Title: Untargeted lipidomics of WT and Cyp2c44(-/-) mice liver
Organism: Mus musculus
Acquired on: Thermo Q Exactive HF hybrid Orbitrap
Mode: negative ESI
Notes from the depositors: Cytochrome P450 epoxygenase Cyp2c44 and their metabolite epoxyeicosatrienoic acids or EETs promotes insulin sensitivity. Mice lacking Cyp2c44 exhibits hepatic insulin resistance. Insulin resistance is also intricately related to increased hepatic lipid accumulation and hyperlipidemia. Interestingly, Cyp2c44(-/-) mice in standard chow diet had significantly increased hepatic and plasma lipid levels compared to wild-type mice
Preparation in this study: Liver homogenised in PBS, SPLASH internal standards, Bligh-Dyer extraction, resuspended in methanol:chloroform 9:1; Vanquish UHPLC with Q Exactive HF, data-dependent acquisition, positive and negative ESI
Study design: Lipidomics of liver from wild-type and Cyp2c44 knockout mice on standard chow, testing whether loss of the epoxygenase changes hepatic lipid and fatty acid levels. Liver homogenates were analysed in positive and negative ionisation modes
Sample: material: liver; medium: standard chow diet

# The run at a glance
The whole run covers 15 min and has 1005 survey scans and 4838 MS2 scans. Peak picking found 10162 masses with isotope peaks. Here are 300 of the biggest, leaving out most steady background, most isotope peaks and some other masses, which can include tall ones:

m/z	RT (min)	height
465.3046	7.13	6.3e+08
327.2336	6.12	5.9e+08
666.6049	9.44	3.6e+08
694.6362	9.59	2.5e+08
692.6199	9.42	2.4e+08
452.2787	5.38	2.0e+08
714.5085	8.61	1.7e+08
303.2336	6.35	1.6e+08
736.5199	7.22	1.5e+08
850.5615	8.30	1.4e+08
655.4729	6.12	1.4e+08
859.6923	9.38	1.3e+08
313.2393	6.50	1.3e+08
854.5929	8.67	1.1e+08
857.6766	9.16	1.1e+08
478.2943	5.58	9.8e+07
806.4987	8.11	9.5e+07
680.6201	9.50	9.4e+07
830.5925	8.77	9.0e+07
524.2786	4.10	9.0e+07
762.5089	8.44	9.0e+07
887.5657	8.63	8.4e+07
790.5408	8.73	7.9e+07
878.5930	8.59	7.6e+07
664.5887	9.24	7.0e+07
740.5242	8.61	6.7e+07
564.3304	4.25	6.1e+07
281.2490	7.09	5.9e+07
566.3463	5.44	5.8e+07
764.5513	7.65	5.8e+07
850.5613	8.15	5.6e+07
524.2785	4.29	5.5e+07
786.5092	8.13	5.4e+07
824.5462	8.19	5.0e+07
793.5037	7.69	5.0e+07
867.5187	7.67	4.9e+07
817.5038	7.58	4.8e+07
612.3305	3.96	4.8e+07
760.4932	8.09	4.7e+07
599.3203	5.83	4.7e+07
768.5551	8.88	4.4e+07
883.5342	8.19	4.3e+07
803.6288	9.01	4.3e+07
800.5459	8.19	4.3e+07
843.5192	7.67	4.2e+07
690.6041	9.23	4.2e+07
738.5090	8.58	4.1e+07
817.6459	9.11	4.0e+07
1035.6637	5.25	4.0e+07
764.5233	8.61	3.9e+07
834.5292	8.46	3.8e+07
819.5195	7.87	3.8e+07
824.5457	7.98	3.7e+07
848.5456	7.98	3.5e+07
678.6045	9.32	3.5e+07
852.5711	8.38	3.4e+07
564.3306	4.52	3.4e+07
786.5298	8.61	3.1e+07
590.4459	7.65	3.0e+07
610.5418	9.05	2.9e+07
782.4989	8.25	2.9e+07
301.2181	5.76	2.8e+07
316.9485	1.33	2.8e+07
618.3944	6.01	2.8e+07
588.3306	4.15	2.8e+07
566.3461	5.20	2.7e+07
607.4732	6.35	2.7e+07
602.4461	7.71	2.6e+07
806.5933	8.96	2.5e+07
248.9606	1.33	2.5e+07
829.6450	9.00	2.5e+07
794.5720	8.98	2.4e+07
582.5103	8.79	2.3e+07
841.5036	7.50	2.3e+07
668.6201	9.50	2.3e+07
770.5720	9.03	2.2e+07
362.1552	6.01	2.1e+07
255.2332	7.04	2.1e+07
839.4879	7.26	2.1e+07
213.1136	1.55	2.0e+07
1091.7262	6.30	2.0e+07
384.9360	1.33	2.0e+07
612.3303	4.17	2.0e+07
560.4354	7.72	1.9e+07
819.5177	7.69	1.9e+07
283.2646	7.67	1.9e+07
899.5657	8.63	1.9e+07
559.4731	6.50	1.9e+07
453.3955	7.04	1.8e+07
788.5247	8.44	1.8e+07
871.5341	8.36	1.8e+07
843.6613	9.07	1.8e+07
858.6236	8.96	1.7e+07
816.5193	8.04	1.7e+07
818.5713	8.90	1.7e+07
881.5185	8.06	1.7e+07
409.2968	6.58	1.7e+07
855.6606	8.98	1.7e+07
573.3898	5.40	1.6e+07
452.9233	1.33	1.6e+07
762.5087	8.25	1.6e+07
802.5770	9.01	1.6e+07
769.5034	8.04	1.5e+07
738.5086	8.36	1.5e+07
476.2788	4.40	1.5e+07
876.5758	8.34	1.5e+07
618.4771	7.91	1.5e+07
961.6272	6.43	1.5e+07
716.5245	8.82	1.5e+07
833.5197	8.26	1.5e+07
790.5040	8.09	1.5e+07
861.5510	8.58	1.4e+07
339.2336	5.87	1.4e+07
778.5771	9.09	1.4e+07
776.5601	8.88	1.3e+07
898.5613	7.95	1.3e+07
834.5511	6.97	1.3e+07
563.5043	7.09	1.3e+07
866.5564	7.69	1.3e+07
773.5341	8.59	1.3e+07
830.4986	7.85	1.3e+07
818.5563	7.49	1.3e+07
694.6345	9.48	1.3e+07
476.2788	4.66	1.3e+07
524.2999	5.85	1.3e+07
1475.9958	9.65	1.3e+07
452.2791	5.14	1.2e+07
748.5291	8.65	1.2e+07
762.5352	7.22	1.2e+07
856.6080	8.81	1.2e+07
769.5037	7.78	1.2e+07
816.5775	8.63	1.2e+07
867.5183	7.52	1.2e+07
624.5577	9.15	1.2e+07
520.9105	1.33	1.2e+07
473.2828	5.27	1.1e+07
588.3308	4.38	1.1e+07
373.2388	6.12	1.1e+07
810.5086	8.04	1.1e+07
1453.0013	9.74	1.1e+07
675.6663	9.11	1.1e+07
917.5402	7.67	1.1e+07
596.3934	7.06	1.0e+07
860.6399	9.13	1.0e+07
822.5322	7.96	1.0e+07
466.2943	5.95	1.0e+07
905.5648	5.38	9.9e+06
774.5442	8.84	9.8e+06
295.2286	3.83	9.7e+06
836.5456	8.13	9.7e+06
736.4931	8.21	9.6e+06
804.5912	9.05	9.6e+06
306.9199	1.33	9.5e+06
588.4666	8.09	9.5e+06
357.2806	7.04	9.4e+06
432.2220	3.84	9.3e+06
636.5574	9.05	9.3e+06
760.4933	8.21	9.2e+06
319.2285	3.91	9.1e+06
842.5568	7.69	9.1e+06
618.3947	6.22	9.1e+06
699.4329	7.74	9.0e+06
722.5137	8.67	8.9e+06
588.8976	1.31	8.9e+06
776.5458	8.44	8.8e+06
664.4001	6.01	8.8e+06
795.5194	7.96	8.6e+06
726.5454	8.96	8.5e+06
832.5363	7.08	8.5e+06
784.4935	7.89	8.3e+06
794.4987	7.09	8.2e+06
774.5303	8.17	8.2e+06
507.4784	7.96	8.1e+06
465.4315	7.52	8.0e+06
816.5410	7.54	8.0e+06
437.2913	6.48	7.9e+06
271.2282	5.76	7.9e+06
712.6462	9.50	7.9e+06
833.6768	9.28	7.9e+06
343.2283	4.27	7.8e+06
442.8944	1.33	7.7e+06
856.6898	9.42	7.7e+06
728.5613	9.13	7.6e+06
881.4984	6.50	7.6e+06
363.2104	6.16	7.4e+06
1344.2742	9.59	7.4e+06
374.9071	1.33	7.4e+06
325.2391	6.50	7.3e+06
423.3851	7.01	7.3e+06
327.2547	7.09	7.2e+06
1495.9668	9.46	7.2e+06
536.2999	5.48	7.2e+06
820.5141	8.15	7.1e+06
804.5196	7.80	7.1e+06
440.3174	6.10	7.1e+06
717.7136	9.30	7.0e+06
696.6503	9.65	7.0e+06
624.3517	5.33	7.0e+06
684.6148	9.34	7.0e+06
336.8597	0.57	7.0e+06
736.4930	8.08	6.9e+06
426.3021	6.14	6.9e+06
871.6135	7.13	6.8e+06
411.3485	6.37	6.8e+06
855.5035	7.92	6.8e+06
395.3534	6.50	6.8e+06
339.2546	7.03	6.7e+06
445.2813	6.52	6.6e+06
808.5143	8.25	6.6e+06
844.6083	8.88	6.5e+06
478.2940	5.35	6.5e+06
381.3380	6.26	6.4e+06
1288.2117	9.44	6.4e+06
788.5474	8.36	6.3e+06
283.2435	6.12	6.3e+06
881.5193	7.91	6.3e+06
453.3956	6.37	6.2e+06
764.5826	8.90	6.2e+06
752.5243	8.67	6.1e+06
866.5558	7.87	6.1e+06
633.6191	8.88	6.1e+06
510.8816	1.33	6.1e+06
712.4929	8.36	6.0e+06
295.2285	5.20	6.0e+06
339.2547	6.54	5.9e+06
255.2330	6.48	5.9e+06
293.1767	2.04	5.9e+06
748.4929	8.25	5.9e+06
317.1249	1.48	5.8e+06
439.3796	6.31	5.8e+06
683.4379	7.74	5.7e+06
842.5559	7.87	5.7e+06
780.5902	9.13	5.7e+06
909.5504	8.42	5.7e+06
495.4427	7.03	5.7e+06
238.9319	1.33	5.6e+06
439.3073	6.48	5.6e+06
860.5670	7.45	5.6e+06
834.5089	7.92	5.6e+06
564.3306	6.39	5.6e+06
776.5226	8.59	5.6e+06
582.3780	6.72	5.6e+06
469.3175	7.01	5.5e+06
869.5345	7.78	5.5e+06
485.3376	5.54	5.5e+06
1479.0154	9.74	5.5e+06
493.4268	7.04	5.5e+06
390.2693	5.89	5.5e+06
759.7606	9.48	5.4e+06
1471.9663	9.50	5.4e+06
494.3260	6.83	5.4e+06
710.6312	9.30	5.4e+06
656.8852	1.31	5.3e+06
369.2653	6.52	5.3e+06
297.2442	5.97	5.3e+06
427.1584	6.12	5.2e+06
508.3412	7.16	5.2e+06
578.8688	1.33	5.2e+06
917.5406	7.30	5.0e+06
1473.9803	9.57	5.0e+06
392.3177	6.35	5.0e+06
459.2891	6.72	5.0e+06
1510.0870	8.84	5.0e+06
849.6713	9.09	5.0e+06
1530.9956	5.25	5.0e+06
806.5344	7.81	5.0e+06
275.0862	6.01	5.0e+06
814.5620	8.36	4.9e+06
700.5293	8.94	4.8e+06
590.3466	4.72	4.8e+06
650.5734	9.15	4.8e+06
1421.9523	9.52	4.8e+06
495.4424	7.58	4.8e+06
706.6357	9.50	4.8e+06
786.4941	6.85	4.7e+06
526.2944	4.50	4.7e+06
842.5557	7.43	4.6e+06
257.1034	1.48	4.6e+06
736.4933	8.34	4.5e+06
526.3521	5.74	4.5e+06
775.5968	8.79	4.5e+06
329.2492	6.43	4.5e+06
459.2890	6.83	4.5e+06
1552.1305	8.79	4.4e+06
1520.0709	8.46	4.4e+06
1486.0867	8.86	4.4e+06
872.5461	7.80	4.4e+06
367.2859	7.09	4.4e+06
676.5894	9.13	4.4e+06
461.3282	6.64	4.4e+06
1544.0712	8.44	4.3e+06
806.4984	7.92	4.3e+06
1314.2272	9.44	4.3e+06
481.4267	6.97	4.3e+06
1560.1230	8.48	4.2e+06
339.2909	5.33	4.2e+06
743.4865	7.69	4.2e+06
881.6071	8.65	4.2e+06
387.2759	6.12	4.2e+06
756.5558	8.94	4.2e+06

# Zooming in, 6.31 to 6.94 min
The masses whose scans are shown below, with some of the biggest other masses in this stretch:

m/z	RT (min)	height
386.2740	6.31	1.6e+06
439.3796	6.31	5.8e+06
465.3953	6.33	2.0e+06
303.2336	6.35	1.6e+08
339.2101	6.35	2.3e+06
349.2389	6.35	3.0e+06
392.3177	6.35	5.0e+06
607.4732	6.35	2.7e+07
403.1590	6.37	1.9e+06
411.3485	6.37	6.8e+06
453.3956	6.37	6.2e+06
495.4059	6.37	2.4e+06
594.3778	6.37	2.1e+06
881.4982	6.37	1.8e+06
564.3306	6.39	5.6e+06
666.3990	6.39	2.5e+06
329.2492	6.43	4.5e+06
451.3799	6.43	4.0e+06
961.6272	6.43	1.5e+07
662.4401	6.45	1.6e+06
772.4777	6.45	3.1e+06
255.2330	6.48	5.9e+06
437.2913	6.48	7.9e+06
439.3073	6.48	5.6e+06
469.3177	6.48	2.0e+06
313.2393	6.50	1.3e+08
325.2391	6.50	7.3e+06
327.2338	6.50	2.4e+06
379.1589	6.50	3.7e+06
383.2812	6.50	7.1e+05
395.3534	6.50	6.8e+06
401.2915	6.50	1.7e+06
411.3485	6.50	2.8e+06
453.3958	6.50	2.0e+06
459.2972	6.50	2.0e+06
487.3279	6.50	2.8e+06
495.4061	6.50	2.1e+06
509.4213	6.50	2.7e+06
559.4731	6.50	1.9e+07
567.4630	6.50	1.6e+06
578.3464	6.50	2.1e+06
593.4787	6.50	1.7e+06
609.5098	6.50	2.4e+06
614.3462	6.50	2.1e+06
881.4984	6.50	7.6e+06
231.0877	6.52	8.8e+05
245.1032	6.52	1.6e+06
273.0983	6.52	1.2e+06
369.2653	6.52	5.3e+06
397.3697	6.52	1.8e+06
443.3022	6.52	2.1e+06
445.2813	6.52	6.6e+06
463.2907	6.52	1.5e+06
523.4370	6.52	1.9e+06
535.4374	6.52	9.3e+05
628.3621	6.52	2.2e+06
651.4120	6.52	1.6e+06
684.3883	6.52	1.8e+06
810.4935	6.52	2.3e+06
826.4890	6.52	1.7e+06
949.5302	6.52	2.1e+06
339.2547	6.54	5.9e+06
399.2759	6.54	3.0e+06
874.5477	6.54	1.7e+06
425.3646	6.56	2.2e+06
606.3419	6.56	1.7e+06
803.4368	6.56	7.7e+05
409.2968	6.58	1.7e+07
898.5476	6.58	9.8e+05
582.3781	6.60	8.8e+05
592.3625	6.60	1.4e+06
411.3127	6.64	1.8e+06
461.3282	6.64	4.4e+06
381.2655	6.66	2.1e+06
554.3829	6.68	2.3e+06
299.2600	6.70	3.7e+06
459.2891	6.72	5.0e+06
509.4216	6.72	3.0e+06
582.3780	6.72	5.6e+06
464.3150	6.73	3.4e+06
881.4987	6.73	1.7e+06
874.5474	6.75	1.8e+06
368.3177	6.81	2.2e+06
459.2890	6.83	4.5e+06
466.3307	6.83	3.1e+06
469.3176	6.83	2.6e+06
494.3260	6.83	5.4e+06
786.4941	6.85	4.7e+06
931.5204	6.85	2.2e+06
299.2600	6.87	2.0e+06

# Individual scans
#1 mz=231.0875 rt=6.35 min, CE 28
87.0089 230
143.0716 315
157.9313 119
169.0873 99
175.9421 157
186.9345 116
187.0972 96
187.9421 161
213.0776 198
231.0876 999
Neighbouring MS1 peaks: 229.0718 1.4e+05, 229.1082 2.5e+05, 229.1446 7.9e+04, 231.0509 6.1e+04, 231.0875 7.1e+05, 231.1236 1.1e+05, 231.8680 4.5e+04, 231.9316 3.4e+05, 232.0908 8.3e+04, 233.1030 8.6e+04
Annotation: The ion is C10H15O6-. Confidence 0.99.
Annotated peaks:
  87.0089 C3H3O3- loss of C7H12O3
  143.0716 C7H11O3- loss of C3H4O3
  169.0873 C9H13O3- loss of CH2O3
  187.0972 C9H15O4- loss of CO2
  213.0776 C10H13O5- loss of H2O
  231.0876 precursor

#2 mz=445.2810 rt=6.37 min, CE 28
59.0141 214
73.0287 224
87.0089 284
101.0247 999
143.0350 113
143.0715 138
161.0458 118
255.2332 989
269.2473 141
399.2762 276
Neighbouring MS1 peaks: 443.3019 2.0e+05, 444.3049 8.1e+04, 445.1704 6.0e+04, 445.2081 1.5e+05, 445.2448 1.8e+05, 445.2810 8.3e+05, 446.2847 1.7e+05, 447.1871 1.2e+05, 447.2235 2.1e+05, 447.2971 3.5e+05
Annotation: Best ion formula, uncertain: C23H41O8-. Confidence 0.51.
Annotated peaks:
  59.0141 C2H3O2-
  73.0287 C3H5O2-
  87.0089 C3H3O3-
  101.0247 C4H5O3-
  143.0350 C6H7O4-
  143.0715 C7H11O3-
  161.0458 C6H9O5-
  255.2332 C16H31O2- loss of C7H10O6
  399.2762 C22H39O6- loss of CH2O2

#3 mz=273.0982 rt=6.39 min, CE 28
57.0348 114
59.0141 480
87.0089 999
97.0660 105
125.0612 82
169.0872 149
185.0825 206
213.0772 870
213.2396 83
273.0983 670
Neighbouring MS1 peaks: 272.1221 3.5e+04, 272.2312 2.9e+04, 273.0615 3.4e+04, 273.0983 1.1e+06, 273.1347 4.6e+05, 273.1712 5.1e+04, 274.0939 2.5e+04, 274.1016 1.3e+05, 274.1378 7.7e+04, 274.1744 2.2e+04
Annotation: The ion is C12H17O7-. Confidence 0.99.
Annotated peaks:
  57.0348 C3H5O-
  59.0141 C2H3O2-
  87.0089 C3H3O3- loss of C9H14O4
  97.0660 C6H9O- loss of C6H8O6
  125.0612 C7H9O2- loss of C5H8O5
  169.0872 C9H13O3- loss of C3H4O4
  185.0825 C9H13O4- loss of C3H4O3
  213.0772 C10H13O5- loss of C2H4O2
  273.0983 precursor

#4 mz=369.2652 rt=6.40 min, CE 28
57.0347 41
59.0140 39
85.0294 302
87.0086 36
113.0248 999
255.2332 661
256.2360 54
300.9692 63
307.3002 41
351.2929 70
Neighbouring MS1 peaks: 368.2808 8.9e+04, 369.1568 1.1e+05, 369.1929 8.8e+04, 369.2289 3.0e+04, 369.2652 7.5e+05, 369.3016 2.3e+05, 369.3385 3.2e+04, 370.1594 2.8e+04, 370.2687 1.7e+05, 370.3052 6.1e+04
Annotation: The ion is C21H37O5-. Confidence 1.00. Likely class: Fatty Acyls.
Annotated peaks:
  57.0347 C3H5O-
  85.0294 C4H5O2-
  113.0248 C5H5O3-
  255.2332 C16H31O2- loss of C5H6O3

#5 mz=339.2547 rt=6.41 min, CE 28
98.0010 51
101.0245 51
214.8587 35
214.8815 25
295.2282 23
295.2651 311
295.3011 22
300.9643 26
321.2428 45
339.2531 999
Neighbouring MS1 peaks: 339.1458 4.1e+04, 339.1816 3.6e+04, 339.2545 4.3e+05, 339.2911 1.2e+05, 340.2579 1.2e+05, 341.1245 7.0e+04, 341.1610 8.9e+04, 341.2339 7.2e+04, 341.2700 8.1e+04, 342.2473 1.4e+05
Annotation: Likely formula C20H36O4 ([M-H]-, ion C20H35O4-). Confidence 0.95. Likely class: Fatty Acyls.
Annotated peaks:
  98.0010 C4H2O3-•
  101.0245 C4H5O3-
  295.2282 C18H31O3- loss of C2H4O
  295.2651 C19H35O2- loss of CO2
  321.2428 C20H33O3- loss of H2O
  339.2531 precursor

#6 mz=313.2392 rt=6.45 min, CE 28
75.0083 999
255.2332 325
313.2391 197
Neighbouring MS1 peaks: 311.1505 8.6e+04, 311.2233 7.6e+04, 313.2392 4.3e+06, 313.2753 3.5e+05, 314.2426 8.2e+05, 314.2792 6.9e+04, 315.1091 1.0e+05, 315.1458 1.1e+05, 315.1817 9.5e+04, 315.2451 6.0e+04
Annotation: The ion is C18H33O4-. Confidence 0.93.
Annotated peaks:
  75.0083 C2H3O3-
  255.2332 C16H31O2- loss of C2H2O2
  313.2391 precursor

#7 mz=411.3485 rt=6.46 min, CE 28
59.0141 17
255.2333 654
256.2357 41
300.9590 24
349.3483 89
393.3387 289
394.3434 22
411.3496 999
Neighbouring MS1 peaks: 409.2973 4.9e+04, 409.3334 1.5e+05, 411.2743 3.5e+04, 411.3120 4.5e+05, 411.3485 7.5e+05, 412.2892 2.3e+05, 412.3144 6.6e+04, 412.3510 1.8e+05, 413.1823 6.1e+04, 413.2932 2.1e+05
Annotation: Likely formula C25H48O4 ([M-H]-, ion C25H47O4-). Confidence 0.97.
Annotated peaks:
  255.2333 C16H31O2- loss of C9H16O2
  349.3483 C24H45O- loss of CH2O3
  393.3387 C25H45O3- loss of H2O
  411.3496 precursor

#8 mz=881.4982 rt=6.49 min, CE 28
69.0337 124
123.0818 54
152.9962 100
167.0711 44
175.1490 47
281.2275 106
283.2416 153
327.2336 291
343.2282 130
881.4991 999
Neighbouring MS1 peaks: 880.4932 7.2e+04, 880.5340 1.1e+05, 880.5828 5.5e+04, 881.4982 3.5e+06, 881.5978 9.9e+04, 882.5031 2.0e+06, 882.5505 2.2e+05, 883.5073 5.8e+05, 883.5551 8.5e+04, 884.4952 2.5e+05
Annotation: Best ion formula, uncertain: C50H74O11P-.
Annotated peaks:
  69.0337 C4H5O-
  123.0818 C8H11O-
  152.9962 C3H6O5P-
  167.0711 C9H11O3-
  175.1490 C13H19-
  281.2275 C21H29-
  327.2336 C22H31O2-
  343.2282 C22H31O3-
  881.4991 precursor

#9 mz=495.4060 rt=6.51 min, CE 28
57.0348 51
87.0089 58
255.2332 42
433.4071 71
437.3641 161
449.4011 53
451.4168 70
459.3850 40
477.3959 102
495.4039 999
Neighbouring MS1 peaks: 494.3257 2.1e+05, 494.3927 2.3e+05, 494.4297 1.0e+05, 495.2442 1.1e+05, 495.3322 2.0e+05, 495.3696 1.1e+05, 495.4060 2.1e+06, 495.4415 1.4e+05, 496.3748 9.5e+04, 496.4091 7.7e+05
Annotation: The ion is C30H55O5-. Confidence 0.98.
Annotated peaks:
  57.0348 C3H5O-
  87.0089 C3H3O3-
  255.2332 C16H31O2-
  433.4071 C29H53O2- loss of CH2O3
  437.3641 C27H49O4- loss of C3H6O
  449.4011 C29H53O3- loss of CH2O2
  451.4168 C29H55O3- loss of CO2
  459.3850 C30H51O3- loss of 2 H2O
  477.3959 C30H53O4- loss of H2O
  495.4039 precursor

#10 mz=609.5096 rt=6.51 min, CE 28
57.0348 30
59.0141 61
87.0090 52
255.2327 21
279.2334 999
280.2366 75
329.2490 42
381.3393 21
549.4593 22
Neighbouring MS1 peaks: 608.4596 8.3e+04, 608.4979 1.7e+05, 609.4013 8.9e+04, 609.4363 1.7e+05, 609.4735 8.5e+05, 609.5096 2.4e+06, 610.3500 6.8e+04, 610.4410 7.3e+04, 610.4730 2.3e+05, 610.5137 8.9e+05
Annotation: Tentative formulas, best first: C37H69O6- 0.70. Assuming C37H69O6-: fragment formulas: 329.2490 C22H33O2-, 279.2334 C18H31O2-, 87.0090 C3H3O3-, 59.0141 C2H3O2-.

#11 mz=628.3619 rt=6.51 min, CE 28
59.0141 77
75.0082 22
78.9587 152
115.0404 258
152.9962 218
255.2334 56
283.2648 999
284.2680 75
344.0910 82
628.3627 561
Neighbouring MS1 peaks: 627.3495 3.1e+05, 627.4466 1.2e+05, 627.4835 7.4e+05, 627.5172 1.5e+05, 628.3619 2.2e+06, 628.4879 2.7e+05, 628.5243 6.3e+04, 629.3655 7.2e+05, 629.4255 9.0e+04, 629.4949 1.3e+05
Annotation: Tentative formulas, best first: C32H55NO9P- 0.86. If right, neutral C32H56NO9P, [M-H]-. Assuming C32H55NO9P-: assigned ions: 344.0910 C14H19NO7P-, 283.2648 C18H35O2-, 255.2334 C16H31O2-, 152.9962 C3H6O5P-, 115.0404 C5H7O3-, 78.9587 O3P-, 59.0141 C2H3O2-.

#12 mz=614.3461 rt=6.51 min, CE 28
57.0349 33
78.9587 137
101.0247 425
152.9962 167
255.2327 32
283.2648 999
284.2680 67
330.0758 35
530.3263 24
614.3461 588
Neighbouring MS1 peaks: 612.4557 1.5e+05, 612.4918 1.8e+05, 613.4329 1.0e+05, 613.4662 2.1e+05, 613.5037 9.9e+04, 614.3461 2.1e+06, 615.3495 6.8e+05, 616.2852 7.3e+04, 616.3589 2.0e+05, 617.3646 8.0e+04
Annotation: A weak lead: PE 24:1;O, C29H56NO9P, [M+Na-2H]-. This ion alone may not settle the call. Confidence 0.78.
Annotated peaks:
  78.9587 O3P-
  101.0247 C4H5O3-
  283.2648 C18H35O2-
  614.3461 precursor

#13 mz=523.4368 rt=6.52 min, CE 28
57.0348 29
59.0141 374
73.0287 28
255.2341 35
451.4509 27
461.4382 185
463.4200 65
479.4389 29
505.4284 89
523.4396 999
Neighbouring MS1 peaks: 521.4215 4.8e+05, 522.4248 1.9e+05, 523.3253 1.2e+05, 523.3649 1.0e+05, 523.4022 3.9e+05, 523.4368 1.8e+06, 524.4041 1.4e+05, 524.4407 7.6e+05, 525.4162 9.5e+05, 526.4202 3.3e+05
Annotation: Best ion formula, uncertain: C32H59O5-. Confidence 0.57.
Annotated peaks:
  57.0348 C3H5O-
  59.0141 C2H3O2-
  73.0287 C3H5O2-
  255.2341 C16H31O2-
  451.4509 C30H59O2- loss of C2O3
  461.4382 C31H57O2- loss of CH2O3
  505.4284 C32H57O4- loss of H2O
  523.4396 precursor

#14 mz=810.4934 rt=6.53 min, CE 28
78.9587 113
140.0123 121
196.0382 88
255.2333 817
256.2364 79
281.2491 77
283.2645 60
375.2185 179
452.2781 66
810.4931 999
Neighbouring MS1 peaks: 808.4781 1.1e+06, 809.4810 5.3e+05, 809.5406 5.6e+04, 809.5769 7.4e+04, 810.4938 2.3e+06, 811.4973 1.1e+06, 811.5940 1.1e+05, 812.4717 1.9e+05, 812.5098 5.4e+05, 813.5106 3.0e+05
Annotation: A weak lead: PE 38:6;O3, C43H74NO11P, [M-H]-. Confidence 0.53.
Annotated peaks:
  78.9587 O3P-
  140.0123 C2H7NO4P-
  196.0382 C5H11NO5P-
  255.2333 C16H31O2-
  281.2491 C18H33O2-
  283.2645 C18H35O2-
  375.2185 C22H31O5-
  452.2781 C21H43NO7P-
  810.4931 precursor

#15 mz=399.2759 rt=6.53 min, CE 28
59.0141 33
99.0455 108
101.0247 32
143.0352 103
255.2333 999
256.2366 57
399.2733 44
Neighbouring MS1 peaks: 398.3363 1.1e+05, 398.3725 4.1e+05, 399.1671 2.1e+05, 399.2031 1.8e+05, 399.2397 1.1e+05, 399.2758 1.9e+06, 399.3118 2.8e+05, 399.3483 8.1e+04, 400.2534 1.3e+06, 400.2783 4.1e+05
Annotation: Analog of Ascorbyl palmitate (CCCCCCCCCCCCCCCC(=O)OCC(O)C1OC(=O)C(O)=C1O); mass difference -13.9793, +H2 -O. So [M-H]- of C22H40O6. Most simply a carbonyl reduced to CH2, position undetermined. The scaffold is a hypothesis.
Annotated peaks:
  59.0141 C2H3O2-
  101.0247 C4H5O3-
  143.0352 C6H7O4-
  255.2333 C16H31O2- loss of C6H8O4
  399.2733 precursor

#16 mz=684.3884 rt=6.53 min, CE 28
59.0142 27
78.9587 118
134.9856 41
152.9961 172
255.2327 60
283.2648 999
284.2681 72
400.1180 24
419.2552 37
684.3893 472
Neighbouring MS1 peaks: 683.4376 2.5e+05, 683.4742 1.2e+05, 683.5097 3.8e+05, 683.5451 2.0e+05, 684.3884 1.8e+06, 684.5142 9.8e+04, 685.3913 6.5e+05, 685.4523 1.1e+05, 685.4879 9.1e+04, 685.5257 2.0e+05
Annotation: Unknown.

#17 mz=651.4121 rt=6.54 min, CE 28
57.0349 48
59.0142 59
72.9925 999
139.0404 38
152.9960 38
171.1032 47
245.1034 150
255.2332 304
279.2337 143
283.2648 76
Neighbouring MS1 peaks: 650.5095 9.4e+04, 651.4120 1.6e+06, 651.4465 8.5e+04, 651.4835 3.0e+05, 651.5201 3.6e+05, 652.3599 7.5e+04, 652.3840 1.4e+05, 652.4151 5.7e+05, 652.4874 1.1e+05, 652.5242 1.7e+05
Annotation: Best ion formula, uncertain: C36H59O10-. Confidence 0.79.
Annotated peaks:
  57.0349 C3H5O-
  59.0142 C2H3O2-
  72.9925 C2HO3-
  171.1032 C9H15O3-
  245.1034 C11H17O6-
  255.2332 C16H31O2-
  279.2337 C18H31O2-
  283.2648 C18H35O2-

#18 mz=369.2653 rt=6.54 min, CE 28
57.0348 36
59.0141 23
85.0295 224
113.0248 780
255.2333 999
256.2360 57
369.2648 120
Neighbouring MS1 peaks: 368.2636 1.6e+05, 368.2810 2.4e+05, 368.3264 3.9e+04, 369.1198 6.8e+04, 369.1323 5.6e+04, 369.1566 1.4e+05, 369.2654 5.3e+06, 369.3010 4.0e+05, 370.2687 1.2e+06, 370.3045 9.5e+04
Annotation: The ion is C21H37O5-. Confidence 1.00. Likely class: Fatty Acyls.
Annotated peaks:
  85.0295 C4H5O2-
  113.0248 C5H5O3-
  255.2333 C16H31O2- loss of C5H6O3
  369.2648 precursor

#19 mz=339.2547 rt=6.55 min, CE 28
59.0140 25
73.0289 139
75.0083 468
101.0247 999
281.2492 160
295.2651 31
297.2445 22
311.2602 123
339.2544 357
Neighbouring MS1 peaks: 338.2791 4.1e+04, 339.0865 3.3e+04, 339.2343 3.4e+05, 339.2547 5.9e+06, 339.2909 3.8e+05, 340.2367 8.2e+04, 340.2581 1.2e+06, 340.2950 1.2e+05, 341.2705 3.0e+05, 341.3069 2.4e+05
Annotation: Likely formula C20H36O4 ([M-H]-, ion C20H35O4-). Confidence 0.97.
Annotated peaks:
  73.0289 C3H5O2-
  75.0083 C2H3O3-
  101.0247 C4H5O3-
  281.2492 C18H33O2- loss of C2H2O2
  311.2602 C19H35O3- loss of CO
  339.2544 precursor

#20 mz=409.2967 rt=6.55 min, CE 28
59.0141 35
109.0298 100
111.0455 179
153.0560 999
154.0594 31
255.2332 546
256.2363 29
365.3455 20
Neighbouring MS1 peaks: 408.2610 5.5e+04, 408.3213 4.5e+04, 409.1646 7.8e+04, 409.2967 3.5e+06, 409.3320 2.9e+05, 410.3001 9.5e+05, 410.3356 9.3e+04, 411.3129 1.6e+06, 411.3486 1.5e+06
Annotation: The ion is C24H41O5-. Confidence 0.92. Likely class: Fatty Acyls.
Annotated peaks:
  109.0298 C6H5O2-
  111.0455 C6H7O2-
  153.0560 C8H9O3-
  255.2332 C16H31O2- loss of C8H10O3

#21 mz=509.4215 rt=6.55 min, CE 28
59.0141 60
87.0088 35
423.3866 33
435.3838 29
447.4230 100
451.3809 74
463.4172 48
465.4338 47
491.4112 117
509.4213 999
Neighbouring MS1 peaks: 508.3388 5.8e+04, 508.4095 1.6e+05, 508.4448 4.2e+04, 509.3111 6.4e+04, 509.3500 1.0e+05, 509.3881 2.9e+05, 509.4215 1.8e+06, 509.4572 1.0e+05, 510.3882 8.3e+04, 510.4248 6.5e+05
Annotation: The ion is C31H57O5-. Confidence 0.99.
Annotated peaks:
  59.0141 C2H3O2-
  87.0088 C3H3O3-
  423.3866 C27H51O3- loss of C4H6O2
  435.3838 C28H51O3- loss of C3H6O2
  447.4230 C30H55O2- loss of CH2O3
  451.3809 C28H51O4- loss of C3H6O
  463.4172 C30H55O3- loss of CH2O2
  465.4338 C30H57O3- loss of CO2
  491.4112 C31H55O4- loss of H2O
  509.4213 precursor

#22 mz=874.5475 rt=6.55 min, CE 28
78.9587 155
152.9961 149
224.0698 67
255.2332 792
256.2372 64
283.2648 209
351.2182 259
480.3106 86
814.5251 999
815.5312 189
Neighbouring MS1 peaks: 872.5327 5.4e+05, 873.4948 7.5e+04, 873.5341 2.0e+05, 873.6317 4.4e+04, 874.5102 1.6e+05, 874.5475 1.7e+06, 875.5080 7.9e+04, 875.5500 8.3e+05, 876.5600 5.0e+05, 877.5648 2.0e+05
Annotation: Best ion formula, uncertain: C45H81NO13P-. Confidence 0.63.
Annotated peaks:
  78.9587 O3P-
  152.9961 C3H6O5P-
  224.0698 C7H15NO5P-
  255.2332 C16H31O2-
  283.2648 C18H35O2-
  351.2182 C20H31O5-
  480.3106 C23H47NO7P-
  814.5251 C43H77NO11P- loss of C2H4O2

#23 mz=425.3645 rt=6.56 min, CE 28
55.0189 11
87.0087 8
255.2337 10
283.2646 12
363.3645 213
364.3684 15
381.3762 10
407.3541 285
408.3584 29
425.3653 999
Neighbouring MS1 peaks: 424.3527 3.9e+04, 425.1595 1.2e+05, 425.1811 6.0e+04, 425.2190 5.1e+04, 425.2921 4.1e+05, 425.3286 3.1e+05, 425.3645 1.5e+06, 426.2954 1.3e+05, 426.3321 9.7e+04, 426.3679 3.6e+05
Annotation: The ion is C26H49O4-. Confidence 1.00. Likely class: Fatty Acyls.
Annotated peaks:
  283.2646 C18H35O2- loss of C8H14O2
  363.3645 C25H47O- loss of CH2O3
  407.3541 C26H47O3- loss of H2O
  425.3653 precursor

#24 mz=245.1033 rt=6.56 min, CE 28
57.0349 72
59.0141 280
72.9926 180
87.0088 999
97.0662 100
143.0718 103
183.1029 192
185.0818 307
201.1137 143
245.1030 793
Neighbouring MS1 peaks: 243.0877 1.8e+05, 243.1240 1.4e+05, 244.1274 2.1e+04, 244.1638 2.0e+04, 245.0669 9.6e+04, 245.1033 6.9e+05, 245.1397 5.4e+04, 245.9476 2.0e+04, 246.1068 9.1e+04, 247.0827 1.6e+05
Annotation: The ion is C11H17O6-. Confidence 1.00.
Annotated peaks:
  57.0349 C3H5O- loss of C8H12O5
  59.0141 C2H3O2- loss of C9H14O4
  72.9926 C2HO3- loss of C9H16O3
  87.0088 C3H3O3- loss of C8H14O3
  97.0662 C6H9O- loss of C5H8O5
  143.0718 C7H11O3- loss of C4H6O3
  183.1029 C10H15O3- loss of CH2O3
  185.0818 C9H13O4- loss of C2H4O2
  201.1137 C10H17O4- loss of CO2
  245.1030 precursor

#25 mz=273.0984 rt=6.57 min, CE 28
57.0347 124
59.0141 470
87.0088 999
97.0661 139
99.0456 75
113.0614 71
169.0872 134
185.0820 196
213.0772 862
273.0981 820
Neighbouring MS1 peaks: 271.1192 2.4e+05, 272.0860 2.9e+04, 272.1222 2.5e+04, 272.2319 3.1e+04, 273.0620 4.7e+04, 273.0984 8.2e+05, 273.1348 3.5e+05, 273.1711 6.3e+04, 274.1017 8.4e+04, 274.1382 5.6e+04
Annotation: The ion is C12H17O7-. Confidence 0.99.
Annotated peaks:
  57.0347 C3H5O-
  59.0141 C2H3O2-
  87.0088 C3H3O3- loss of C9H14O4
  97.0661 C6H9O- loss of C6H8O6
  99.0456 C5H7O2- loss of C7H10O5
  113.0614 C6H9O2- loss of C6H8O5
  169.0872 C9H13O3- loss of C3H4O4
  185.0820 C9H13O4- loss of C3H4O3
  213.0772 C10H13O5- loss of C2H4O2
  273.0981 precursor

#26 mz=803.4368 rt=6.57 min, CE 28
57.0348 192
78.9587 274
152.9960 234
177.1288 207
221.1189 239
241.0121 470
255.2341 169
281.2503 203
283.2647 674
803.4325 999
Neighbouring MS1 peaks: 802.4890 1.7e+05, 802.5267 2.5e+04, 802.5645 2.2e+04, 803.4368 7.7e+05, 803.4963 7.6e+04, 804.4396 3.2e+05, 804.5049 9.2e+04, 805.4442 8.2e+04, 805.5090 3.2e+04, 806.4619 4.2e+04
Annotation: Fragments with one fitting formula: 57.0348 C3H5O-.

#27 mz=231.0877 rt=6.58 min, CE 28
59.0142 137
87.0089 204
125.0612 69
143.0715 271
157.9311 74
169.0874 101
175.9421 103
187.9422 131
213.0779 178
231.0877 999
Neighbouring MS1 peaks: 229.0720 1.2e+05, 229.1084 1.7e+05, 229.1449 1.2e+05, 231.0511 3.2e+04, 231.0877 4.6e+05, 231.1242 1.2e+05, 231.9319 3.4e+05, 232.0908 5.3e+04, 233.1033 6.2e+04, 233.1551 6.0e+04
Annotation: The ion is C10H15O6-. Confidence 0.99.
Annotated peaks:
  59.0142 C2H3O2- loss of C8H12O4
  87.0089 C3H3O3- loss of C7H12O3
  125.0612 C7H9O2- loss of C3H6O4
  143.0715 C7H11O3- loss of C3H4O3
  169.0874 C9H13O3- loss of CH2O3
  213.0779 C10H13O5- loss of H2O
  231.0877 precursor

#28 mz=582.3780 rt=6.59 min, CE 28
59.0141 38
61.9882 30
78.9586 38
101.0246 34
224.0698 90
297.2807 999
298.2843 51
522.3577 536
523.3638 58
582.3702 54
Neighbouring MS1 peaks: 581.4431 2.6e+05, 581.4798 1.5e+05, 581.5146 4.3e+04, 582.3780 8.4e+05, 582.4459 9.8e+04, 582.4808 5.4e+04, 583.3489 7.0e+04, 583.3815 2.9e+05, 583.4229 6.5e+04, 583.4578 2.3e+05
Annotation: lysophosphatidylcholine; LPC 19:0; C27H56NO7P; [M+HCOO]-.
Annotated peaks:
  224.0698 C7H15NO5P-
  297.2807 C19H37O2-
  522.3577 C26H53NO7P- loss of C2H4O2

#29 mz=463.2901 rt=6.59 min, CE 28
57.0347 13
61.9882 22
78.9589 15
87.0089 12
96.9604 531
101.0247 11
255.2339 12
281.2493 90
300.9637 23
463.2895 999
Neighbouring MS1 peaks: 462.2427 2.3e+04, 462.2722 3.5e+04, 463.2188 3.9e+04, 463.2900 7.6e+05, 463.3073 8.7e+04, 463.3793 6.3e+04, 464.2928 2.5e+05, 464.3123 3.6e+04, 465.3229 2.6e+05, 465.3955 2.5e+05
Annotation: Best ion formula, uncertain: C27H43O4S-. Confidence 0.50.
Annotated peaks:
  96.9604 HO4S-
  281.2493 C18H33O2- loss of C9H10O2S
  463.2895 precursor

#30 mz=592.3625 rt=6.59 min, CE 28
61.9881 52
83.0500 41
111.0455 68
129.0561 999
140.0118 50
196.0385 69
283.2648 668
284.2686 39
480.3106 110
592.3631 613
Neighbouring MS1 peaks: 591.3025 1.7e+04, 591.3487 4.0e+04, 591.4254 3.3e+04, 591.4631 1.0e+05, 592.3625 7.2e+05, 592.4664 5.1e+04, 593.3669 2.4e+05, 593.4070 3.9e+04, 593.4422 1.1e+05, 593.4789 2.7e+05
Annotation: A weak lead: PE 24:1;O, C29H56NO9P, [M-H]-. Confidence 0.52.
Annotated peaks:
  83.0500 C5H7O-
  111.0455 C6H7O2-
  129.0561 C6H9O3-
  140.0118 C2H7NO4P-
  196.0385 C5H11NO5P-
  283.2648 C18H35O2-
  480.3106 C23H47NO7P- loss of C6H8O2
  592.3631 precursor

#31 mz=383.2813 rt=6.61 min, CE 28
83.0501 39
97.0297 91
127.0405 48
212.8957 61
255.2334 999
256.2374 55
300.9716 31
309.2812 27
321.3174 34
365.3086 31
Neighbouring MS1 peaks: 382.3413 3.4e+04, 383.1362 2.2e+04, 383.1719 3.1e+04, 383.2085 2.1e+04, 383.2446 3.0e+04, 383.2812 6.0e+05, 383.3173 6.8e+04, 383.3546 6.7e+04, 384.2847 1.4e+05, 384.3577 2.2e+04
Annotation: Best ion formula, uncertain: C22H39O5-. Confidence 0.83.
Annotated peaks:
  97.0297 C5H5O2-
  127.0405 C6H7O3-
  255.2334 C16H31O2- loss of C6H8O3

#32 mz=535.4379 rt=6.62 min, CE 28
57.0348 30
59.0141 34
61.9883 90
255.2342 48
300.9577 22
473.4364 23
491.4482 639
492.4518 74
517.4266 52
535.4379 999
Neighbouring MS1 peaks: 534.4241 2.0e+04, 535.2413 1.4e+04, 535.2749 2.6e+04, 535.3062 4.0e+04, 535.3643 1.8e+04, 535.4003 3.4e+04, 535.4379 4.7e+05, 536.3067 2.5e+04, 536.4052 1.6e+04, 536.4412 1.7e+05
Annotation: The ion is C33H59O5-. Confidence 0.99. Likely class: Fatty Acyls.
Annotated peaks:
  57.0348 C3H5O-
  59.0141 C2H3O2-
  255.2342 C16H31O2-
  491.4482 C32H59O3- loss of CO2
  517.4266 C33H57O4- loss of H2O
  535.4379 precursor

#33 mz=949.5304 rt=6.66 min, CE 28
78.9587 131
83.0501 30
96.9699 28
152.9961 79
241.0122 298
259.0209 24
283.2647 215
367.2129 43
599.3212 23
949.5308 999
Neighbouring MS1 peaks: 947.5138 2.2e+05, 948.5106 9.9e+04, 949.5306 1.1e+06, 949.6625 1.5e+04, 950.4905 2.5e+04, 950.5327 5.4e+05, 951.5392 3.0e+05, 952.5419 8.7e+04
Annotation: Tentatively CCC=CCC(O)C=CC1OC(O)CC(O)C1CC=CCCCC(=O)OC(COC(=O)CCCCCCCCCCCCCCCCC)COP(=O)(O)OC1C(O)C(O)C(O)C(O)C1O or a related isomer (C47H83O17P, [M-H]-). Confidence 0.59.
Annotated peaks:
  78.9587 O3P-
  83.0501 C5H7O-
  96.9699 H2O4P-
  152.9961 C3H6O5P-
  241.0122 C6H10O8P-
  283.2647 C18H35O2-
  367.2129 C20H31O6-
  599.3212 C27H52O12P-
  949.5308 precursor

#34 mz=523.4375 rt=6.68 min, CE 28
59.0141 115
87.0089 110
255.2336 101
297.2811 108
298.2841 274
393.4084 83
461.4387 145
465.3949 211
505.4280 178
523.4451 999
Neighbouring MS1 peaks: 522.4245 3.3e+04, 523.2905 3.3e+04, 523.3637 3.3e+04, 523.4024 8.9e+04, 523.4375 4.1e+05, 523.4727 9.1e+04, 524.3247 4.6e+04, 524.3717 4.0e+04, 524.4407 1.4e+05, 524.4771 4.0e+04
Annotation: Neutral losses: H2O to 505.4280. Fragments with one fitting formula: 87.0089 C3H3O3-, 59.0141 C2H3O2-.

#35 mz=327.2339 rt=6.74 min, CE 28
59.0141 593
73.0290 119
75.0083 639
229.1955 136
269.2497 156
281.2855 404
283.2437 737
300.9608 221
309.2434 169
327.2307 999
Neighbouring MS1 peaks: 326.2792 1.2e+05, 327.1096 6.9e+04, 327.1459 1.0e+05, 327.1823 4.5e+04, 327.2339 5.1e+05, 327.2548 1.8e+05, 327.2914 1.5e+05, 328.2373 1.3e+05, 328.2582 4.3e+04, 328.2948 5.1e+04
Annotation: Neutral losses: CO2 to 283.2437. Fragments with one fitting formula: 75.0083 C2H3O3-, 73.0290 C3H5O2-, 59.0141 C2H3O2-. The spectrum may be mixed.

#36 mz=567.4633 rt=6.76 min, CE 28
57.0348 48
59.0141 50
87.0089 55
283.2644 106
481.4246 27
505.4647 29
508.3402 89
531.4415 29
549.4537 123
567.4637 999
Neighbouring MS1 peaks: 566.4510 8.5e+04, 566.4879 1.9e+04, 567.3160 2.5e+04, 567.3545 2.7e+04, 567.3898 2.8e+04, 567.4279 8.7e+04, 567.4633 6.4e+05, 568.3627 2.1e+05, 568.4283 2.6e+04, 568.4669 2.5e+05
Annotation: The ion is C34H63O6-. Confidence 0.99.
Annotated peaks:
  57.0348 C3H5O-
  59.0141 C2H3O2-
  87.0089 C3H3O3-
  283.2644 C18H35O2-
  505.4647 C33H61O3- loss of CH2O3
  531.4415 C34H59O4- loss of 2 H2O
  549.4537 C34H61O5- loss of H2O
  567.4637 precursor

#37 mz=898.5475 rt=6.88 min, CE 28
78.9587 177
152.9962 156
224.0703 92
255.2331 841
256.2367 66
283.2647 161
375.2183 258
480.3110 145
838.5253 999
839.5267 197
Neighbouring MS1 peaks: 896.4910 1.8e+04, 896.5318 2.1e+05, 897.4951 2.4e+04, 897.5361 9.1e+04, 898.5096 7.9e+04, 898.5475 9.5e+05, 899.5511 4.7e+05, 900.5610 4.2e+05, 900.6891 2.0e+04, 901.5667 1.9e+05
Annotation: Neutral losses: C2H4O2 to 838.5253.

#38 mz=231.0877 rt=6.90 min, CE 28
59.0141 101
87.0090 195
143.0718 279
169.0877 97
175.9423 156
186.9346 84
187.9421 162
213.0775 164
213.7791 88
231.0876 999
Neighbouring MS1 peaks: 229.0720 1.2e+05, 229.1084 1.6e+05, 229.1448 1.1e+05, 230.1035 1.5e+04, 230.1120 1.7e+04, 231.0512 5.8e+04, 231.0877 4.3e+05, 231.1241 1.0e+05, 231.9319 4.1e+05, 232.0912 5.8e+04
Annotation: The ion is C10H15O6-. Confidence 0.99.
Annotated peaks:
  59.0141 C2H3O2- loss of C8H12O4
  87.0090 C3H3O3- loss of C7H12O3
  143.0718 C7H11O3- loss of C3H4O3
  169.0877 C9H13O3- loss of CH2O3
  213.0775 C10H13O5- loss of H2O
  231.0876 precursor

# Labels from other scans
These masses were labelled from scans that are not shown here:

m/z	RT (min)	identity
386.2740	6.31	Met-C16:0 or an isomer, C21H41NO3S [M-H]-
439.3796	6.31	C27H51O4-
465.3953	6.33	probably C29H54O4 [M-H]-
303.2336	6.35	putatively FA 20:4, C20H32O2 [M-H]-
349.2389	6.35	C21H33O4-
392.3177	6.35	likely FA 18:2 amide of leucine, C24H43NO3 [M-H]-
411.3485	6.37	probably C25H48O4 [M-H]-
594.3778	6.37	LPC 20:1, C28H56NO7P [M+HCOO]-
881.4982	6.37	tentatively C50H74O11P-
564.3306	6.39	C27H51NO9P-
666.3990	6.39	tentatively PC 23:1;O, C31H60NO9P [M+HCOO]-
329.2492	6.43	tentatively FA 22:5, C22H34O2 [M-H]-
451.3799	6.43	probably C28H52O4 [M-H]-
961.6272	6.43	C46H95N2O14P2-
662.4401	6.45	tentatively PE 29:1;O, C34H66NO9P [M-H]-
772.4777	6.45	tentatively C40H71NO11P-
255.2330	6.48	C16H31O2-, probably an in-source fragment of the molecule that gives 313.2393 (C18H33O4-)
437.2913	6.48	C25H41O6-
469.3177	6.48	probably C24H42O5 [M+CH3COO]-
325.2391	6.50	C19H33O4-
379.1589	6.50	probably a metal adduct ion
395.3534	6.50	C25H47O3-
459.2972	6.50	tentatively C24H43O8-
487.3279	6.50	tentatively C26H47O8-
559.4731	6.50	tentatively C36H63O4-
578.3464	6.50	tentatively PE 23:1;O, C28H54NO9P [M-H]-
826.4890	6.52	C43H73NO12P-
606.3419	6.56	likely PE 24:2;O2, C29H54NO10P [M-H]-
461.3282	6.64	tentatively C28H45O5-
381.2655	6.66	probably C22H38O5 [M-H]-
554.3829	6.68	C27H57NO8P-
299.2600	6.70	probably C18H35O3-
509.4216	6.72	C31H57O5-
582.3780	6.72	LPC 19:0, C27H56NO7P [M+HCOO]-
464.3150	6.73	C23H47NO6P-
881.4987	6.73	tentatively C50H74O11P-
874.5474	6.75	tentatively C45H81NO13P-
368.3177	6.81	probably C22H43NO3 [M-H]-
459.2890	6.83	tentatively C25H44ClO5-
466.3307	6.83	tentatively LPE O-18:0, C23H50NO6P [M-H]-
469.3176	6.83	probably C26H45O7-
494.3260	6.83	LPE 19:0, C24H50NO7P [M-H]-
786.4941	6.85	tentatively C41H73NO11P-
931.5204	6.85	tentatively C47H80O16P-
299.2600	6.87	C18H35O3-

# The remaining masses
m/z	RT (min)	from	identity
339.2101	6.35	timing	probably [M+Cl]- of the molecule that gives 303.2336 (putatively FA 20:4)
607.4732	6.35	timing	probably [2M-H]- of the molecule that gives 303.2336 (putatively FA 20:4)
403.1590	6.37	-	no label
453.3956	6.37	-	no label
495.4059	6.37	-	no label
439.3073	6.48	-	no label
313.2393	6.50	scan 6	C18H33O4-
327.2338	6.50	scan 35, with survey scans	probably an isotope peak of 325.2391
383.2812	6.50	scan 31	tentatively C22H39O5-
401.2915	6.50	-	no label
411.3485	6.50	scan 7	probably C25H48O4 [M-H]-
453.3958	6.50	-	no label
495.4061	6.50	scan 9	C30H55O5-
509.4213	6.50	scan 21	C31H57O5-
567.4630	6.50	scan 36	C34H63O6-
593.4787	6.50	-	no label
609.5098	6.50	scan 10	no label
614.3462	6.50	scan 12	tentatively PE 24:1;O, C29H56NO9P [M+Na-2H]-
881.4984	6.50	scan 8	tentatively C50H74O11P-
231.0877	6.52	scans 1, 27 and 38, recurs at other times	C10H15O6- (perhaps background, or a peak's tail)
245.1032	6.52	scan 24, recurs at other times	C11H17O6- (perhaps background, or a peak's tail)
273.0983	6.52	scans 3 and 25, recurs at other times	C12H17O7- (perhaps background, or a peak's tail)
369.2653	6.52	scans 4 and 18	C21H37O5-
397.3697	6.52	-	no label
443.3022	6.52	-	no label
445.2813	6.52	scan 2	tentatively C23H41O8-
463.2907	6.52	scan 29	tentatively C27H43O4S-
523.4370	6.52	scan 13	tentatively C32H59O5-
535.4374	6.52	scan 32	C33H59O5-
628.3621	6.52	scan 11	no label
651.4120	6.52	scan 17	tentatively C36H59O10-
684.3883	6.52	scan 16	no label
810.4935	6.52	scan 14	tentatively PE 38:6;O3, C43H74NO11P [M-H]-
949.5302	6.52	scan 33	tentatively CCC=CCC(O)C=CC1OC(O)CC(O)C1CC=CCCCC(=O)OC(COC(=O)CCCCCCCCCCCCCCCCC)COP(=O)(O)OC1C(O)C(O)C(O)C(O)C1O or an isomer, C47H83O17P [M-H]-
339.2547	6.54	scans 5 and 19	probably C20H36O4 [M-H]-
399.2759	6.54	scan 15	probably C22H40O6 [M-H]-
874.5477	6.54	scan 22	tentatively C45H81NO13P-
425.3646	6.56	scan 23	C26H49O4-
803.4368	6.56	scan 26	no label
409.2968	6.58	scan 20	C24H41O5-
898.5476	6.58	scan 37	no label
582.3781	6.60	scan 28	LPC 19:0, C27H56NO7P [M+HCOO]-
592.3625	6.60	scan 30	tentatively PE 24:1;O, C29H56NO9P [M-H]-
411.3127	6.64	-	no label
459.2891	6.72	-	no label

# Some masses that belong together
- At 6.35 min, 3 masses probably come from one molecule, putatively FA 20:4 (C20H32O2): 303.2336 [M-H]-, 339.2101 [M+Cl]- and 607.4732 [2M-H]-.